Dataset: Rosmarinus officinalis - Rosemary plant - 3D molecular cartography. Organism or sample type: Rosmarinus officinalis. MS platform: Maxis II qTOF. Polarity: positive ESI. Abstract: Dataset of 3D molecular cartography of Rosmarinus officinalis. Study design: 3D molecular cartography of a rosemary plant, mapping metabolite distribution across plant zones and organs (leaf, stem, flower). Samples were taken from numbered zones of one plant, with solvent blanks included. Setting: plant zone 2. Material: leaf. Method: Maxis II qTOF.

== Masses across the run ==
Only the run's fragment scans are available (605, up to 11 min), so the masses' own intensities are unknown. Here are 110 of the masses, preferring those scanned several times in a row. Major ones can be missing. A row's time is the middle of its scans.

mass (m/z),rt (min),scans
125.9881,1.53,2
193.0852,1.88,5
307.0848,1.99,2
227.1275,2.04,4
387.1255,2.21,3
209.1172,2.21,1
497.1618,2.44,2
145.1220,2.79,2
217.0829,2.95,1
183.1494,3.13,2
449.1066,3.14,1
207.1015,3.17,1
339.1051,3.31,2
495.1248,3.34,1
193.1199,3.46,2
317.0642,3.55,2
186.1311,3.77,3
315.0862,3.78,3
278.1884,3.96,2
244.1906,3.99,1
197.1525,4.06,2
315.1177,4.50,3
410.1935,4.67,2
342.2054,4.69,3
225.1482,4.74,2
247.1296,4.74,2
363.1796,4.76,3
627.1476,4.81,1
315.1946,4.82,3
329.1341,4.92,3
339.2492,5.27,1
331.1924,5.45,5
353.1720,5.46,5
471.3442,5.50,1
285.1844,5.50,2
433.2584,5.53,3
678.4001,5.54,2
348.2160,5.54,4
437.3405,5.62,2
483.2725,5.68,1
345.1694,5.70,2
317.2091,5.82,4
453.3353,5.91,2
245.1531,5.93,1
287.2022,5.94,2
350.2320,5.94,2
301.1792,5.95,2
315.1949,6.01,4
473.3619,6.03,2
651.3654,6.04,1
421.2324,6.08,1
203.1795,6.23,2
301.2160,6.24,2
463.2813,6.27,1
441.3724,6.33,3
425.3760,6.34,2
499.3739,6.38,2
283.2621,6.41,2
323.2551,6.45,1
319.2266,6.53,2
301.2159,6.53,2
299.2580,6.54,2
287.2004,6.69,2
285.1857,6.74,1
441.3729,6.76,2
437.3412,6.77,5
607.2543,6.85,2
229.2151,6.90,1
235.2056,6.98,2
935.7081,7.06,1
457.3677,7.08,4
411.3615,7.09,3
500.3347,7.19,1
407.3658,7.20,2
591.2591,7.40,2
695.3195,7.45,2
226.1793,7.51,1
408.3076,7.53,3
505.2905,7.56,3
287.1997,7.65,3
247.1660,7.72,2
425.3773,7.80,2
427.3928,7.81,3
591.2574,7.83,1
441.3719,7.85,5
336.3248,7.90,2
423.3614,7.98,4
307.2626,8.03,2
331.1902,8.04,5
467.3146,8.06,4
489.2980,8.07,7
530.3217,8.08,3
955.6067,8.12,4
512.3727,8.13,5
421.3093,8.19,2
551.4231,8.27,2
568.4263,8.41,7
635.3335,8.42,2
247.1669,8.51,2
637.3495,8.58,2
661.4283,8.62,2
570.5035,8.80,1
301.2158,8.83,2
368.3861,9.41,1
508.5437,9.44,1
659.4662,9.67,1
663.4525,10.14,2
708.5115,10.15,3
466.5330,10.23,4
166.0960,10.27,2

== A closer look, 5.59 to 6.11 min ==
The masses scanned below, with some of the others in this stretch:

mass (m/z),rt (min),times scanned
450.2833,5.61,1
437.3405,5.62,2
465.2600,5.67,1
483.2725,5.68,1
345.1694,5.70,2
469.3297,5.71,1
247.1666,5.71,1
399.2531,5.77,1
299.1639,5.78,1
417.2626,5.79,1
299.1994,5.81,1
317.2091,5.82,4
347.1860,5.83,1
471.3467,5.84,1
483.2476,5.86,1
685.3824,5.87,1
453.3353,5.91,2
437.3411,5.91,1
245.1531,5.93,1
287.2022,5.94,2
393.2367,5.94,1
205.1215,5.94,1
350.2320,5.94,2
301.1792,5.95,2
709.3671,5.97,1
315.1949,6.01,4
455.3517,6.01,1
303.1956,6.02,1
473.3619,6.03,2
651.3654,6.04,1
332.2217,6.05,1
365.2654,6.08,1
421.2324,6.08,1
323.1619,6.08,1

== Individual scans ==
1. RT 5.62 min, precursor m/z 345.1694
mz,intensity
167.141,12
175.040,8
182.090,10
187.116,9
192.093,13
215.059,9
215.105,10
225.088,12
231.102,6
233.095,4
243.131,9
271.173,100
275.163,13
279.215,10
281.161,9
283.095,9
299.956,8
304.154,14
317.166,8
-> Ion formula probably C20H25O5+. A better scan would help confirm this. Much of the strong signal is not assigned to this ion.

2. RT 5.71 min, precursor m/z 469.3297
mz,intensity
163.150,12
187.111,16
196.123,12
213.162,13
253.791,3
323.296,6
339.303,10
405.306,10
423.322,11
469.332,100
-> Ion formula probably C30H45O4+. Estimated probability 0.72.
Assigned peaks: 187.111: C13H15O+ | 213.162: C16H21+ | 323.296: C21H39O2+ | 339.303: C25H39+ | 423.322: C29H43O2+ (CH2O2 lost) | 469.332: precursor

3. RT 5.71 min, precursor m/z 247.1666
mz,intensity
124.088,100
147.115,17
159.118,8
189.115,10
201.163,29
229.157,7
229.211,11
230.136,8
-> Ion formula probably C16H23O2+. Estimated probability 0.77.
Assigned peaks: 147.115: C11H15+ | 159.118: C12H15+ (C4H8O2 lost) | 201.163: C15H21+ (CH2O2 lost) | 229.157: C16H21O+ (H2O lost)

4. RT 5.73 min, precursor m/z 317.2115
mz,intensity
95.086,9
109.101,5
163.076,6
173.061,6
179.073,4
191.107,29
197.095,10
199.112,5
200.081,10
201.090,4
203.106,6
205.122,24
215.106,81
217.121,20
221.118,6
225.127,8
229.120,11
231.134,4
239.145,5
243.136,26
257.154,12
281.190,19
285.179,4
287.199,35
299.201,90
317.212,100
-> Ion formula probably C20H29O3+. Estimated probability 0.80.
Assigned peaks: 95.086: C7H11+ | 109.101: C8H13+ | 163.076: C10H11O2+ | 191.107: C12H15O2+ | 199.112: C14H15O+ | 201.090: C13H13O2+ | 203.106: C13H15O2+ | 205.122: C13H17O2+ | 215.106: C14H15O2+ | 217.121: C14H17O2+ | 221.118: C13H17O3+ (C7H12 lost) | 229.120: C15H17O2+ (C5H12O lost) | 239.145: C17H19O+ | 243.136: C16H19O2+ (C4H10O lost) | 257.154: C17H21O2+ (C3H8O lost) | 281.190: C20H25O+ (2 H2O lost) | 287.199: C19H27O2+ (CH2O lost) | 299.201: C20H27O2+ (H2O lost) | 317.212: precursor

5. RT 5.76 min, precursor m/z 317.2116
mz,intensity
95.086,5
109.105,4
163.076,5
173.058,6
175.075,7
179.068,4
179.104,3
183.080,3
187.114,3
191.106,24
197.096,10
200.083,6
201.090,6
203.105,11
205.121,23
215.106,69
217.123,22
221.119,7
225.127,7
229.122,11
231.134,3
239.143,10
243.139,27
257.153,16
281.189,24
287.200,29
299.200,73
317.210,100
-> The ion is C20H29O3+. Estimated probability 1.00. Likely class: Prenol lipids.
Assigned peaks: 95.086: C7H11+ | 163.076: C10H11O2+ | 173.058: C11H9O2+ | 175.075: C11H11O2+ | 191.106: C12H15O2+ | 201.090: C13H13O2+ | 203.105: C13H15O2+ | 205.121: C13H17O2+ | 215.106: C14H15O2+ | 217.123: C14H17O2+ | 229.122: C15H17O2+ (C5H12O lost) | 239.143: C17H19O+ | 243.139: C16H19O2+ (C4H10O lost) | 257.153: C17H21O2+ (C3H8O lost) | 281.189: C20H25O+ (2 H2O lost) | 287.200: C19H27O2+ (CH2O lost) | 299.200: C20H27O2+ (H2O lost) | 317.210: precursor

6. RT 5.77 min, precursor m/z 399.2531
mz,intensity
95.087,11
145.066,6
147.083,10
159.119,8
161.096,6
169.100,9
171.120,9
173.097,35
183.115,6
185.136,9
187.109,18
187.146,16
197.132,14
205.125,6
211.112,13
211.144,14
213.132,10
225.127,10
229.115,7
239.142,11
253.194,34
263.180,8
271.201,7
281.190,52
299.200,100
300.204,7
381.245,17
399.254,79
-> The ion is C25H35O4+. Estimated probability 0.97.
Possible structures for C25H36O5 [M+H-H2O]+ (probability): vibsanin B, CC(C)=CCCC1(C)C=CC(OC(=O)C=C(C)C)C(C)(O)C=CC(=O)C(CO)=CC1 (10%) | something else (90%)
Assigned peaks: 161.096: C11H13O+ | 169.100: C13H13+ | 173.097: C12H13O+ | 197.132: C15H17+ | 211.112: C15H15O+ | 225.127: C16H17O+ | 239.142: C17H19O+ | 253.194: C19H25+ | 263.180: C20H23+ | 281.190: C20H25O+ | 299.200: C20H27O2+ | 399.254: precursor

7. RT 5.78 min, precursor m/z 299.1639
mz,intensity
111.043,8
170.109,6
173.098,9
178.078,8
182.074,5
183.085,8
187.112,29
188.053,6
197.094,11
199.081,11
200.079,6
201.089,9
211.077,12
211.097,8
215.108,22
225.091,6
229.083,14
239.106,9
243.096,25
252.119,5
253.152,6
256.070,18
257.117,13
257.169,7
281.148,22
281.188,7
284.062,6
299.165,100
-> The ion is C19H23O3+.

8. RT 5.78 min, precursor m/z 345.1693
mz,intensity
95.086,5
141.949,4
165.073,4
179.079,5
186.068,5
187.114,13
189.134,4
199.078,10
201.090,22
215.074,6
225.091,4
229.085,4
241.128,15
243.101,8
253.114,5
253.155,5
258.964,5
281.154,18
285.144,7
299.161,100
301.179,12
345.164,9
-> C20H25O5+; most likely C20H24O5 as [M+H]+. No structure assigned. Estimated probability 0.77.
Assigned peaks: 95.086: C7H11+ | 201.090: C13H13O2+ | 225.091: C15H13O2+ | 229.085: C14H13O3+ | 243.101: C15H15O3+ | 281.154: C19H21O2+ (CH2O2 + H2O lost) | 299.161: C19H23O3+ (CH2O2 lost) | 301.179: C19H25O3+ (CO2 lost)

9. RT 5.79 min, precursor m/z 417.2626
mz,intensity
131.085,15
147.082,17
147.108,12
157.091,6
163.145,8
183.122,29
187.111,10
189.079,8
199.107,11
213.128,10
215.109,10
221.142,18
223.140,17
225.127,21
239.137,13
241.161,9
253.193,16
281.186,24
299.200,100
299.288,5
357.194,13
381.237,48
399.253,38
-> Ion formula probably C25H37O5+.

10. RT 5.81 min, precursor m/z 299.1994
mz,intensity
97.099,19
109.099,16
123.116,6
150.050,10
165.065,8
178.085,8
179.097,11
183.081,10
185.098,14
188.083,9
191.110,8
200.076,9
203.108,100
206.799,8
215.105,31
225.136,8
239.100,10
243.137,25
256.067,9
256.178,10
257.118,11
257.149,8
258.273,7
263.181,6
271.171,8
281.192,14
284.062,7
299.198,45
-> Ion formula probably C20H27O2+. Estimated probability 0.57.
Assigned peaks: 123.116: C9H15+ | 183.081: C13H11O+ | 203.108: C13H15O2+ (C7H12 lost) | 215.105: C14H15O2+ (C6H12 lost) | 243.137: C16H19O2+ (C4H8 lost) | 263.181: C20H23+ (2 H2O lost) | 271.171: C18H23O2+ (C2H4 lost) | 281.192: C20H25O+ (H2O lost) | 299.198: precursor

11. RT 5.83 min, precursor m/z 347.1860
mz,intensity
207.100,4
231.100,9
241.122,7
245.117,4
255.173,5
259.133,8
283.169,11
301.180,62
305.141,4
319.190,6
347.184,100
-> C20H27O5+; most likely C20H26O5 as [M+H]+. No structure assigned. Estimated probability 0.94.
Assigned peaks: 207.100: C12H15O3+ | 231.100: C14H15O3+ | 241.122: C16H17O2+ | 245.117: C15H17O3+ | 255.173: C18H23O+ (C2H4O4 lost) | 259.133: C16H19O3+ (C4H8O2 lost) | 283.169: C19H23O2+ (CH2O2 + H2O lost) | 301.180: C19H25O3+ (CH2O2 lost) | 319.190: C19H27O4+ (CO lost) | 347.184: precursor

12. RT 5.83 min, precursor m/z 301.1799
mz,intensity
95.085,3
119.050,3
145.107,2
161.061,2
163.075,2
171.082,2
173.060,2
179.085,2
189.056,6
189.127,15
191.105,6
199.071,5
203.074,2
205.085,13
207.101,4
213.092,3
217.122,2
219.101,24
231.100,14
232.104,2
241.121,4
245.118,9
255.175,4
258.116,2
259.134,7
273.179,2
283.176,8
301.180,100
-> The ion is C19H25O3+. Estimated probability 0.96.
Possible structures for C19H24O3 [M+H]+ (probability): CC(C)C1=C(O)C2=C(C(=O)C1=O)C1CCCC(C)(C)C1C=C2 (6%) | CC(C)C1=C(O)C2=C(C(=O)C1=O)C1(C)CCCC(C)(C)C1=C2 (4%) | something else (90%)
Assigned peaks: 95.085: C7H11+ | 119.050: C8H7O+ | 161.061: C10H9O2+ | 163.075: C10H11O2+ | 173.060: C11H9O2+ | 189.127: C13H17O+ | 191.105: C12H15O2+ | 205.085: C12H13O3+ (C7H12 lost) | 207.101: C12H15O3+ (C7H10 lost) | 213.092: C14H13O2+ (C5H12O lost) | 217.122: C14H17O2+ (C5H8O lost) | 219.101: C13H15O3+ (C6H10 lost) | 231.100: C14H15O3+ (C5H10 lost) | 241.121: C16H17O2+ (C3H8O lost) | 245.118: C15H17O3+ (C4H8 lost) | 255.175: C18H23O+ (CH2O2 lost) | 259.134: C16H19O3+ (C3H6 lost) | 301.180: precursor

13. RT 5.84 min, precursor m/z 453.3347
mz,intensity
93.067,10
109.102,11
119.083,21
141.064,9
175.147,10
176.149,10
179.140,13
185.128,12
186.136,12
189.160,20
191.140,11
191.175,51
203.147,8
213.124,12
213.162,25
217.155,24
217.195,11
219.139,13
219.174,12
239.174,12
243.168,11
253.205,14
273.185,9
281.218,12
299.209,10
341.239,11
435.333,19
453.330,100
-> Small ions: 109.102 C8H13+.

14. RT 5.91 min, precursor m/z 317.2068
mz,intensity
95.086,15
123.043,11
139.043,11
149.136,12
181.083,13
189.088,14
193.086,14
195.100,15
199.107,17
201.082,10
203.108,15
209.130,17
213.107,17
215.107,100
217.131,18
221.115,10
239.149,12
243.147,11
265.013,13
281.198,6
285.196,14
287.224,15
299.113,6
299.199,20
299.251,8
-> Ranked ion formulas (unconfirmed): C15H29N2O5+ 0.63. The first would be C15H28N2O5 as [M+H]+. Under C15H29N2O5+: peaks explained: 221.115 C13H17O3+, 203.108 C13H15O2+, 199.107 C9H15N2O3+, 189.088 C7H13N2O4+, 181.083 C5H13N2O5+, 123.043 C7H7O2+, 95.086 C7H11+.

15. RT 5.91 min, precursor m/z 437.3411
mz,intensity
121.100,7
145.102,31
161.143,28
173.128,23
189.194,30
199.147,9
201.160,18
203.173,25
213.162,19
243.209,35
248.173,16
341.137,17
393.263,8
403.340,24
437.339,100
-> Ion formula probably C30H45O2+.

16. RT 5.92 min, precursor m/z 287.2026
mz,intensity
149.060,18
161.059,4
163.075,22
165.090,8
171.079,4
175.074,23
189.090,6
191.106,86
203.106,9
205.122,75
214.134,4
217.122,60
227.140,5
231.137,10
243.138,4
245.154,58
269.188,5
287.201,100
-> The ion is C19H27O2+. Possibly formed in the source. Estimated probability 0.99.
Assigned peaks: 149.060: C9H9O2+ | 161.059: C10H9O2+ | 163.075: C10H11O2+ | 165.090: C10H13O2+ | 171.079: C12H11O+ | 175.074: C11H11O2+ | 189.090: C12H13O2+ (C7H14 lost) | 191.106: C12H15O2+ (C7H12 lost) | 203.106: C13H15O2+ (C6H12 lost) | 205.122: C13H17O2+ (C6H10 lost) | 217.122: C14H17O2+ (C5H10 lost) | 231.137: C15H19O2+ (C4H8 lost) | 243.138: C16H19O2+ (C3H8 lost) | 245.154: C16H21O2+ (C3H6 lost) | 269.188: C19H25O+ (H2O lost) | 287.201: precursor

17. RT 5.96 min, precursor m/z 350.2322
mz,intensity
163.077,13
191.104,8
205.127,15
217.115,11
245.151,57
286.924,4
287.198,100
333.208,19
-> Tentatively Carnosic acid, CC(C)c1cc2c(c(O)c1O)C1(C(=O)O)CCCC(C)(C)C1CC2 (C20H28O4, [M+NH4]+). Estimated probability 0.67. Likely class: Prenol lipids. A better scan would help confirm this.
Possible structures for C20H28O4 [M+NH4]+ (probability): Carnosic acid, CC(C)c1cc2c(c(O)c1O)C1(C(=O)O)CCCC(C)(C)C1CC2 (67%) | CC(C)c1cc(O)c2c(c1O)CCC1C(C)(C)CCCC21C(=O)O (6%) | CC(C)c1cc2c(c(O)c1O)C1(OC=O)CCCC(C)(C)C1CC2 (5%) | something else (22%)
Assigned peaks: 245.151: C16H21O2+ | 287.198: C19H27O2+ (CH5NO2 lost) | 333.208: C20H29O4+ (NH3 lost)

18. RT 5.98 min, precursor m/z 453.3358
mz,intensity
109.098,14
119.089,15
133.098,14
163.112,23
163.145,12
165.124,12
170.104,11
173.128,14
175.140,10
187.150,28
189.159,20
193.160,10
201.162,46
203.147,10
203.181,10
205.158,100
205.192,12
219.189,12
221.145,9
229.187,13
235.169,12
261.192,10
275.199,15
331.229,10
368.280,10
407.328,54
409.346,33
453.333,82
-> The ion is C30H45O3+. Estimated probability 0.99. Likely class: Prenol lipids.
Assigned peaks: 163.112: C11H15O+ | 201.162: C15H21+ | 205.158: C14H21O+ | 235.169: C15H23O2+ | 275.199: C18H27O2+ | 331.229: C21H31O3+ | 407.328: C29H43O+ (CH2O2 lost) | 409.346: C29H45O+ (CO2 lost) | 453.333: precursor

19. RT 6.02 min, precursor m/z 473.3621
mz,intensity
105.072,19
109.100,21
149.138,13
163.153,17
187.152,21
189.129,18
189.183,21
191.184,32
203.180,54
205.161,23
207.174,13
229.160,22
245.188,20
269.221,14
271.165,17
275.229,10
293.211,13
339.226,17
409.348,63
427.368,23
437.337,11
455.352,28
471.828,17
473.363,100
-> The ion is C30H49O4+. Estimated probability 1.00.
Possible structures for C30H48O4 [M+H]+ (probability): Maslinic acid, CC1(C)CCC2(C(=O)O)CCC3(C)C(=CCC4C5(C)CC(O)C(O)C(C)(C)C5CCC43C)C2C1 (14%) | Echinocystic acid, CC1(C)CCC2(C(=O)O)C(O)CC3(C)C(=CCC4C5(C)CCC(O)C(C)(C)C5CCC43C)C2C1 (9%) | Corosolic acid, CC1CCC2(C(=O)O)CCC3(C)C(=CCC4C5(C)CC(O)C(O)C(C)(C)C5CCC43C)C2C1C (5%) | something else (72%)
Assigned peaks: 109.100: C8H13+ | 189.129: C13H17O+ | 189.183: C11H25O2+ | 203.180: C15H23+ | 207.174: C14H23O+ | 229.160: C16H21O+ | 245.188: C17H25O+ | 293.211: C18H29O3+ | 409.348: C29H45O+ (CH2O2 + H2O lost) | 455.352: C30H47O3+ (H2O lost) | 473.363: precursor

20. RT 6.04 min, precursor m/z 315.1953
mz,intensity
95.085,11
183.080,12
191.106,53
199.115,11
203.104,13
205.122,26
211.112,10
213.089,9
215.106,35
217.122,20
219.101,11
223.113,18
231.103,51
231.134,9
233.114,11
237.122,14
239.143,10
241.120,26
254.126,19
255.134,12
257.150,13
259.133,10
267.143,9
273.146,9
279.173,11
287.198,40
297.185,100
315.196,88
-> The ion is C20H27O3+. Estimated probability 1.00.
Assigned peaks: 95.085: C7H11+ | 183.080: C13H11O+ | 191.106: C12H15O2+ | 205.122: C13H17O2+ | 211.112: C15H15O+ | 213.089: C14H13O2+ | 215.106: C14H15O2+ | 217.122: C14H17O2+ (C6H10O lost) | 219.101: C13H15O3+ (C7H12 lost) | 231.103: C14H15O3+ (C6H12 lost) | 239.143: C17H19O+ (C3H8O2 lost) | 241.120: C16H17O2+ (C4H10O lost) | 259.133: C16H19O3+ (C4H8 lost) | 273.146: C17H21O3+ (C3H6 lost) | 279.173: C20H23O+ (2 H2O lost) | 287.198: C19H27O2+ (CO lost) | 297.185: C20H25O2+ (H2O lost) | 315.196: precursor

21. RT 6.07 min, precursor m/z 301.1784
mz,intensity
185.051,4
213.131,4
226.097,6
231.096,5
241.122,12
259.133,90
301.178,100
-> C19H25O3+; most likely C19H24O3 as [M+H]+. No structure assigned. Estimated probability 0.91. Likely class: Prenol lipids.
Possible structures for C19H24O3 [M+H]+ (probability): Sageone, CC(C)c1cc2c(c(O)c1O)C1=C(CC2)C(C)(C)CCC1=O (28%) | CC(C)C1=C(O)C(=O)C2=C(C=C3C(C)(C)CCCC32C)C1=O (5%) | CC(C)C1=C(O)C2=C(C(=O)C1=O)C1CCCC(C)(C)C1C=C2 (4%) | something else (63%)
Assigned peaks: 241.122: C16H17O2+ (C3H8O lost) | 259.133: C16H19O3+ (C3H6 lost) | 301.178: precursor

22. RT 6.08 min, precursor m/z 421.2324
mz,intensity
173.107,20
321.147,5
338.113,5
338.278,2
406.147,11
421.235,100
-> The ion is C18H39NaO7P+. A better scan would help confirm this.

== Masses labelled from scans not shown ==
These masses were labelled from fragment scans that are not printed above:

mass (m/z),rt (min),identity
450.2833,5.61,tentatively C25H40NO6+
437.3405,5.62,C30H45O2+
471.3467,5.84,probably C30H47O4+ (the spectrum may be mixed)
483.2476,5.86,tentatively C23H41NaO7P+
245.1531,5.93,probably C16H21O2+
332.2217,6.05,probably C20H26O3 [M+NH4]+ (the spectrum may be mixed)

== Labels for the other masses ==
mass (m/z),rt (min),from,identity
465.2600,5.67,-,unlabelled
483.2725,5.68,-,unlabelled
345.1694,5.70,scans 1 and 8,probably C20H24O5 [M+H]+
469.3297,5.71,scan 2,tentatively C30H45O4+
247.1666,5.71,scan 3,tentatively C16H23O2+
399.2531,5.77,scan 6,C25H35O4+
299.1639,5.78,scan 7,probably C19H23O3+
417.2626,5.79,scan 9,tentatively C25H37O5+
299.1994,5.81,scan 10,tentatively C20H27O2+
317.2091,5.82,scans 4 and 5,tentatively C20H29O3+
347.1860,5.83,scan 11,probably C20H26O5 [M+H]+
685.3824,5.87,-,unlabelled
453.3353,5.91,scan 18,C30H45O3+
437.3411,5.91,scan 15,tentatively C30H45O2+
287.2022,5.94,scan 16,C19H27O2+
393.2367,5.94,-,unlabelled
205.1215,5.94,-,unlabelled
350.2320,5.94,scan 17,"tentatively Carnosic acid, C20H28O4 [M+NH4]+"
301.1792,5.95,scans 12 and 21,probably C19H24O3 [M+H]+
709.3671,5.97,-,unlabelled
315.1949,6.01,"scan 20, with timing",probably [M+H]+ of the molecule that gives 332.2217 (C20H26O3)
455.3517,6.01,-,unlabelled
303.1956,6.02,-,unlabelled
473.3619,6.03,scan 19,C30H49O4+
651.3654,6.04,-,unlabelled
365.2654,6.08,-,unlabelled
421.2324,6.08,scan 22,probably C18H39NaO7P+
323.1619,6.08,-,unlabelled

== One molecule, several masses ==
- At 6.05 min, 2 masses probably come from one molecule, C20H26O3: 332.2217 [M+NH4]+ and 315.1949 [M+H]+.